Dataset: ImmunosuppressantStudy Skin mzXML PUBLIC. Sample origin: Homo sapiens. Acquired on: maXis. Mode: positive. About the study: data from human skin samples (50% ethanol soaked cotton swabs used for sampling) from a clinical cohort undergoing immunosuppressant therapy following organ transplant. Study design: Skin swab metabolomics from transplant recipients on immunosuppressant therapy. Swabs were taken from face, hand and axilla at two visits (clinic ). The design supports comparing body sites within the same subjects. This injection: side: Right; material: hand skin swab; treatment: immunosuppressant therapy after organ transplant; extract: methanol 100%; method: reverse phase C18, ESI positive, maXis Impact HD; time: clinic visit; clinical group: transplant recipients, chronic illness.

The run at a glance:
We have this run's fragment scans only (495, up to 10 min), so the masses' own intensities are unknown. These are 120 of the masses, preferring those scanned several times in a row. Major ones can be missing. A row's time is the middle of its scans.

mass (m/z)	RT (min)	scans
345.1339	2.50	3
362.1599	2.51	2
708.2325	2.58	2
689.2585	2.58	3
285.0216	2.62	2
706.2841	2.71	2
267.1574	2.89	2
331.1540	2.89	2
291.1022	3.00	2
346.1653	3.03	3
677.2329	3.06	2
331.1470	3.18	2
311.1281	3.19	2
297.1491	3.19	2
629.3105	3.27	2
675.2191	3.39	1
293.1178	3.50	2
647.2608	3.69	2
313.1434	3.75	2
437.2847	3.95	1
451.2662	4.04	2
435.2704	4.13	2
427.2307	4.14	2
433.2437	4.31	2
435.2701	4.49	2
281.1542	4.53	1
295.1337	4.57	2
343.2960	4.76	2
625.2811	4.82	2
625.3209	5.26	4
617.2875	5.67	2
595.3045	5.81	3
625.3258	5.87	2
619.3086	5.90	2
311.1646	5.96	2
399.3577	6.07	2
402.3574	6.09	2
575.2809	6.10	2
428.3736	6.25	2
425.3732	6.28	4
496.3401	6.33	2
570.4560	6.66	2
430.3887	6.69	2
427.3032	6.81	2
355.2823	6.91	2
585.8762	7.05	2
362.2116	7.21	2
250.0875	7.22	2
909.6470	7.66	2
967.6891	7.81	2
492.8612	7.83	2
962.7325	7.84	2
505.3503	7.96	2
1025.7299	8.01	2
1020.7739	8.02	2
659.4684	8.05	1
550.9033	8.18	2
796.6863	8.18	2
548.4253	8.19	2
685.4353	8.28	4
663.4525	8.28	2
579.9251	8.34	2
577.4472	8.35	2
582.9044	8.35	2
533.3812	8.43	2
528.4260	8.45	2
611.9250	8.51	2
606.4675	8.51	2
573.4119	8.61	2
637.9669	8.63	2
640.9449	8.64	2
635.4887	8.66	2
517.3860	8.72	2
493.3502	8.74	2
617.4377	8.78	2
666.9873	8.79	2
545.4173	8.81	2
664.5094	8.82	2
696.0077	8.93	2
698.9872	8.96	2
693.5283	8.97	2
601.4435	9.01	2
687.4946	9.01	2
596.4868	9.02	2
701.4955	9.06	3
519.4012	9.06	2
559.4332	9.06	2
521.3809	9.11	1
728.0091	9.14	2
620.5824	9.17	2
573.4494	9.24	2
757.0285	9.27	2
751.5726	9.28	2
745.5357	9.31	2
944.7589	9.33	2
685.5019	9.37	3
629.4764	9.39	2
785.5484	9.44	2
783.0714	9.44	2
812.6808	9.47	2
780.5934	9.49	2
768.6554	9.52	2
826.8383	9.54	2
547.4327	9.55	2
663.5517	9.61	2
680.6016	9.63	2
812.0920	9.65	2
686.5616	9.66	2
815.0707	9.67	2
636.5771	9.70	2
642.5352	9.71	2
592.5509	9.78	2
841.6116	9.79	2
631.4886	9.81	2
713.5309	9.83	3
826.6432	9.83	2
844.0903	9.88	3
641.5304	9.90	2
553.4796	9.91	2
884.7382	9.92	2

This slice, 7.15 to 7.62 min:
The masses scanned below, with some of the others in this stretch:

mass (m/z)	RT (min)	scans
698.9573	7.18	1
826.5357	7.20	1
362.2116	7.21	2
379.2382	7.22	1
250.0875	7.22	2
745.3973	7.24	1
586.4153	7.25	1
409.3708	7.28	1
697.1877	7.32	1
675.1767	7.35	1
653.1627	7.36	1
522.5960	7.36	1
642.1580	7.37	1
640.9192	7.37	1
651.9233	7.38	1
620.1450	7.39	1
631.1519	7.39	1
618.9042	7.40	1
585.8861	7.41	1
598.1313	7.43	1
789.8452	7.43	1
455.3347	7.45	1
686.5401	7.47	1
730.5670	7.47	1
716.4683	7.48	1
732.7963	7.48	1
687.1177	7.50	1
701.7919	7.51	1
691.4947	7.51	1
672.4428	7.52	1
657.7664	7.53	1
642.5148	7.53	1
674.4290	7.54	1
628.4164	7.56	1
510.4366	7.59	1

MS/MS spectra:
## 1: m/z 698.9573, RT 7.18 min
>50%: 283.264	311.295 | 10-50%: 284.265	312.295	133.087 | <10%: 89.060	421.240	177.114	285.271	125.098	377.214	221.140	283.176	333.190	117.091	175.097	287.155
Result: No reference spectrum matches. No confident formula. Fragments with one fitting formula: 133.087 C6H13O3+, 89.060 C4H9O2+.

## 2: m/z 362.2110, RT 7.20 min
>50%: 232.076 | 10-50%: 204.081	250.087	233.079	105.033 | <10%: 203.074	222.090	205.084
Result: [M+H]+, C24H27NO2, CCCCC(CC)COC(=O)C(C#N)=C(c1ccccc1)c1ccccc1, Octocrylene [level 2].
Fragment ions:
  250.087: C16H12NO2+ from *OC(=O)C(C#N)=C(c1ccccc1)c1ccccc1
  232.076: C16H10NO+ from *C(=O)C(C#N)=C(c1ccccc1)c1ccccc1
  222.090: C15H12NO+
  204.081: C15H10N+ from *C(C#N)=C(c1ccccc1)c1ccccc1

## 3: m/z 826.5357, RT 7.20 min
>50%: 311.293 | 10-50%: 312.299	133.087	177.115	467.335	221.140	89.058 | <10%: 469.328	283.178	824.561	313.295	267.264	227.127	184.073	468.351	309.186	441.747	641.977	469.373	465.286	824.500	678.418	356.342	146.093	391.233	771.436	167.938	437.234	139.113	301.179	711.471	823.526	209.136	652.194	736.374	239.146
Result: Tentatively the lipid PC 40:9;O (C48H78NO9P, [M+H-H2O]+). This scan alone may not settle the call. Confidence 0.67.
Fragment ions:
  469.328: C23H50O7P+
  437.234: C27H33O5+
  311.293: C20H39O2+
  309.186: C21H25O2+
  227.127: C12H19O4+
  184.073: C5H15NO4P+

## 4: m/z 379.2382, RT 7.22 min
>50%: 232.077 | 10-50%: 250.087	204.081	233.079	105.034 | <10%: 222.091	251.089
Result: Appears at about the same time as scan 2, and together they fit one molecule, C24H27NO2, as [M+H]+ there and [M+NH4]+ here. [M+NH4]+ of C24H27NO2; best candidate, uncertain: Octocrylene, CCCCC(CC)COC(=O)C(C#N)=C(c1ccccc1)c1ccccc1. Much of the strong signal is not assigned to this ion.

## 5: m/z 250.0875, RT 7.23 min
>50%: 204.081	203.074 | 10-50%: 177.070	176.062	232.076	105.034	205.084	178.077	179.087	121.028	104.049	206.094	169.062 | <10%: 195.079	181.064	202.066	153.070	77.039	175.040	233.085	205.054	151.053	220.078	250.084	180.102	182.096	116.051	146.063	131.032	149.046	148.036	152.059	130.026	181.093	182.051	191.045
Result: Likely 2-Cyano-3,3-diphenylacrylic acid, N#CC(C(=O)O)=C(c1ccccc1)c1ccccc1 (C16H11NO2, [M+H]+). Confidence 0.88.
Fragment ions:
  250.084: C16H12NO2+ precursor
  232.076: C16H10NO+ (H2O lost)
  204.081: C15H10N+ (CH2O2 lost)
  202.066: C15H8N+ (CH4O2 lost)
  181.064: C13H9O+ (C3H3NO lost)
  179.087: C14H11+ (C2HNO2 lost)
  178.077: C14H10+•
  177.070: C14H9+ (C2H3NO2 lost)
  176.062: C14H8+•
  153.070: C12H9+ (C4H3NO2 lost)
  121.028: C7H5O2+
  105.034: C7H5O+
  104.049: C7H6N+
  77.039: C6H5+ phenyl
Chance of each structure for C16H11NO2 [M+H]+:
  0.88 2-Cyano-3,3-diphenylacrylic acid, N#CC(C(=O)O)=C(c1ccccc1)c1ccccc1
  0.12 other

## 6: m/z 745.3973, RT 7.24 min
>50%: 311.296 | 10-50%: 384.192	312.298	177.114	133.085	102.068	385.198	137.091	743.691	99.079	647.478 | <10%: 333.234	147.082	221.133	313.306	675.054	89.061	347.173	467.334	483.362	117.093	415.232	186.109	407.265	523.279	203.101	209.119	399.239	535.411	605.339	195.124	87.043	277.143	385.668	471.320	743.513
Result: Appears at about the same time as scan 2, and together they fit one molecule, C24H27NO2, as [M+H]+ there and [2M+Na]+ here. That would make the ion C48H54N2NaO4+.
Fragment ions:
  467.334: C34H43O+
  407.265: C24H36N2NaO2+
  384.192: C24H27NNaO2+
  347.173: C20H24N2NaO2+
  333.234: C23H29N2+
  311.296: C20H39O2+
  277.143: C16H21O4+
  221.133: C17H17+
  203.101: C6H16N2NaO4+
  137.091: C4H13N2O3+
  87.043: C4H7O2+

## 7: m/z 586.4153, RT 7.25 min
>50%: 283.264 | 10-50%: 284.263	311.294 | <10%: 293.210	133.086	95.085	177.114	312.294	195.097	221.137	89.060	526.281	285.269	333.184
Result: Best ion formula, uncertain: C28H60NO11+. This spectrum alone may not be enough to confirm it. Confidence 0.64.
Fragment ions:
  311.294: C20H39O2+
  293.210: C18H29O3+
  283.264: C18H35O2+
  133.086: C6H13O3+
  95.085: C7H11+
  89.060: C4H9O2+
Chance of each structure for C28H56O11 [M+NH4]+:
  0.39 CCCCCCCCCC(=O)OCCOCCOCCOCCOCCOCCOCCOCCOCCO
  0.61 other

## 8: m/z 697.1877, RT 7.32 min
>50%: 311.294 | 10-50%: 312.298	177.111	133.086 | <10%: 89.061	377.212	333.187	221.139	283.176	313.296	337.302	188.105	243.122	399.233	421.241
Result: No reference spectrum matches. No confident formula. Fragments with one fitting formula: 133.086 C6H13O3+, 89.061 C4H9O2+.

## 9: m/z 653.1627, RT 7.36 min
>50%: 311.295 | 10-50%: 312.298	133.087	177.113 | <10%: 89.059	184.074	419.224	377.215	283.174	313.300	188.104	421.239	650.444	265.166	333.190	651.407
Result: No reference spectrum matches. No confident formula. Fragments with one fitting formula: 133.087 C6H13O3+, 89.059 C4H9O2+.

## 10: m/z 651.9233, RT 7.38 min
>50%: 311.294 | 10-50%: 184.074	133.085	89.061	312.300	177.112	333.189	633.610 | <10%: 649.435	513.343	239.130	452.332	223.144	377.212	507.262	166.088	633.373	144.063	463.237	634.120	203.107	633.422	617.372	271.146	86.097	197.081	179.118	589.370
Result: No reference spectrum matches. No confident formula. Fragments with one fitting formula: 89.061 C4H9O2+, 86.097 C5H12N+.

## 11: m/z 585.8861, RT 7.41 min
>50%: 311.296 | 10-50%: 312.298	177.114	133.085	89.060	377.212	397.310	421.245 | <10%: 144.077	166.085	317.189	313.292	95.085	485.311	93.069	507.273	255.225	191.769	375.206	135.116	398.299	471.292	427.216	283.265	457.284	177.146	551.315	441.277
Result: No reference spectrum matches. No confident formula. Fragments with one fitting formula: 144.077 C5H10N3O2+, 135.116 C10H15+, 95.085 C7H11+, 89.060 C4H9O2+.

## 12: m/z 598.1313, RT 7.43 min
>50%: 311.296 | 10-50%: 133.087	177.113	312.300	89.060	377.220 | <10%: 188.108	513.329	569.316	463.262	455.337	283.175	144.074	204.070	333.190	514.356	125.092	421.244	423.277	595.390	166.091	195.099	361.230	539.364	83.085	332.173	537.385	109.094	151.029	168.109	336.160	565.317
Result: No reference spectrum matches. No confident formula. Fragments with one fitting formula: 133.087 C6H13O3+, 89.060 C4H9O2+, 83.085 C6H11+.

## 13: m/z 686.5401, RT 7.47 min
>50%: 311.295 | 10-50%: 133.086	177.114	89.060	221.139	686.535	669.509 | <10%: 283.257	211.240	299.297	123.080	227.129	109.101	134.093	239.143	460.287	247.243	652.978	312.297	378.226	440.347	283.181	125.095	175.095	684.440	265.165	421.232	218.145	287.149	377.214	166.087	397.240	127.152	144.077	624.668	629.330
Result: Best ion formula, uncertain: C35H76NO11+. Confidence 0.58.
Fragment ions:
  686.535: C35H76NO11+ precursor
  311.295: C20H39O2+
  287.149: C14H23O6+
  265.165: C12H25O6+
  247.243: C18H31+
  239.143: C17H19O+
  227.129: C12H19O4+
  221.139: C10H21O5+
  177.114: C11H15NO+•
  166.087: C9H12NO2+
  133.086: C6H13O3+
  125.095: C8H13O+
  123.080: C8H11O+
  109.101: C8H13+
  89.060: C4H9O2+

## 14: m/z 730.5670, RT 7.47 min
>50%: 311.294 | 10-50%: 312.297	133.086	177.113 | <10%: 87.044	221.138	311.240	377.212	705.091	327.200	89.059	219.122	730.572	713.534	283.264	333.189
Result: Best ion formula, uncertain: C37H80NO12+. Confidence 0.57.
Fragment ions:
  730.572: C37H80NO12+ precursor
  333.189: C16H29O7+
  327.200: C14H31O8+
  311.294: C20H39O2+
  283.264: C18H35O2+
  221.138: C10H21O5+
  219.122: C10H19O5+
  177.113: C8H17O4+
  133.086: C6H13O3+
  87.044: C4H7O2+
Chance of each structure for C37H76O12 [M+NH4]+:
  0.24 CCCCCCCCCCCCCCCOCCOCCOCCOCCOCCOCCOCCOCCOCCOCCOCCO
  0.76 other

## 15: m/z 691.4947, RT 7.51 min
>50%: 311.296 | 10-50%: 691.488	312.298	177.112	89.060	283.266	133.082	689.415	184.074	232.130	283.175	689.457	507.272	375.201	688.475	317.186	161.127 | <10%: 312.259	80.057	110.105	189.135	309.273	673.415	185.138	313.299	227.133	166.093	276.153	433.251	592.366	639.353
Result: Best ion formula, uncertain: C35H72NaO11+. This ion alone may not settle the call. Confidence 0.67.
Fragment ions:
  311.296: C20H39O2+
  283.175: C12H27O7+
  177.112: C8H17O4+
  89.060: C4H9O2+

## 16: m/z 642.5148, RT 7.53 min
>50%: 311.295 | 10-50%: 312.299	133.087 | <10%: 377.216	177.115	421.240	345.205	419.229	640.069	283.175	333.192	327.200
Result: C33H72NO10+; most likely C33H68O10 as [M+NH4]+. No structure assigned. Confidence 0.79.
Fragment ions:
  333.192: C16H29O7+
  327.200: C14H31O8+
  311.295: C20H39O2+
  283.175: C12H27O7+
  133.087: C6H13O3+
Chance of each structure for C33H68O10 [M+NH4]+:
  0.28 CCCCCCCCCCCCCCCOCCOCCOCCOCCOCCOCCOCCOCCOCCO
  0.72 other

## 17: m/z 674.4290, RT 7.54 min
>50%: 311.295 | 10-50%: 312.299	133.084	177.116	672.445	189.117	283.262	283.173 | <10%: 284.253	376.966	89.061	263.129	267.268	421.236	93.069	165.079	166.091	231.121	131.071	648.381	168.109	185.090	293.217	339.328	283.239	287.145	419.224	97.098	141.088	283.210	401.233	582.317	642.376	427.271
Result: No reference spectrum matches. No confident formula. Fragments with one fitting formula: 131.071 C6H11O3+, 93.069 C7H9+, 89.061 C4H9O2+.

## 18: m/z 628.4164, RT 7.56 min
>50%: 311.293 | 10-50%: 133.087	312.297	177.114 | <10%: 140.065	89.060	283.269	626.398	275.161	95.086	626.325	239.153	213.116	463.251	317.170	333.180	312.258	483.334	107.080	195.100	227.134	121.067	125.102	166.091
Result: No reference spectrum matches. No confident formula. Fragments with one fitting formula: 133.087 C6H13O3+, 95.086 C7H11+, 89.060 C4H9O2+.

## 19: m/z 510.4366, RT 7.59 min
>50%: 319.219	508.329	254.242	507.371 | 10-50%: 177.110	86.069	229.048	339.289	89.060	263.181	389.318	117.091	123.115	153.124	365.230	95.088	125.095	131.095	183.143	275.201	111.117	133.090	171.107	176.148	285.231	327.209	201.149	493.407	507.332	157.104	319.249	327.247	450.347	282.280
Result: Best ion formula, uncertain: C27H60NO7+. This scan alone may not settle the call.

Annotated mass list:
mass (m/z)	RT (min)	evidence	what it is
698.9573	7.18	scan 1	unknown
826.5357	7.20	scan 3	tentatively PC 40:9;O, C48H78NO9P [M+H-H2O]+
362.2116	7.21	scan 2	putatively Octocrylene, C24H27NO2 [M+H]+, usually a lab contaminant
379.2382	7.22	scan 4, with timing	probably [M+NH4]+ of the molecule that gives 362.2116 (putatively Octocrylene), usually a lab contaminant
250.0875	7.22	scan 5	likely 2-Cyano-3,3-diphenylacrylic acid, C16H11NO2 [M+H]+
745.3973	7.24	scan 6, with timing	probably [2M+Na]+ of the molecule that gives 362.2116 (putatively Octocrylene), usually a lab contaminant
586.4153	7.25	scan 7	tentatively C28H60NO11+
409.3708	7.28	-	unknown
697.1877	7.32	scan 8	unknown
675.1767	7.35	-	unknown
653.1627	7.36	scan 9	unknown
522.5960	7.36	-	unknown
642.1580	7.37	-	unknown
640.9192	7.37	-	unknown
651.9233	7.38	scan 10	unknown
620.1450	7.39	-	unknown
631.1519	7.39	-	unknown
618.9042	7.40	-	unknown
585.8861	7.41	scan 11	unknown
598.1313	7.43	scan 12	unknown
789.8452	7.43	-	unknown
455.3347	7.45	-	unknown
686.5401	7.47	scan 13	tentatively C35H76NO11+
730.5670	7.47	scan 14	tentatively C37H80NO12+
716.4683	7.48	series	probably a PEG-type polymer or detergent, one of a series 44.026 Da apart in neutral mass
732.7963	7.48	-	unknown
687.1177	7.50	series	probably a PEG-type polymer or detergent, one of a series 44.026 Da apart in neutral mass
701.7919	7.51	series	probably a PEG-type polymer or detergent, one of a series 44.026 Da apart in neutral mass
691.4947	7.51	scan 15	tentatively C35H72NaO11+
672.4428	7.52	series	probably a PEG-type polymer or detergent, one of a series 44.026 Da apart in neutral mass
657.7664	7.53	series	probably a PEG-type polymer or detergent, one of a series 44.026 Da apart in neutral mass
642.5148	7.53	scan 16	probably C33H68O10 [M+NH4]+
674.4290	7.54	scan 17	unknown
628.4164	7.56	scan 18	unknown
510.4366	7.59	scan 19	tentatively C27H60NO7+

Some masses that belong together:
- At 7.21 min, 3 masses probably come from one molecule, putatively Octocrylene (C24H27NO2), usually a lab contaminant: 362.2116 [M+H]+, 379.2382 [M+NH4]+ and 745.3973 [2M+Na]+.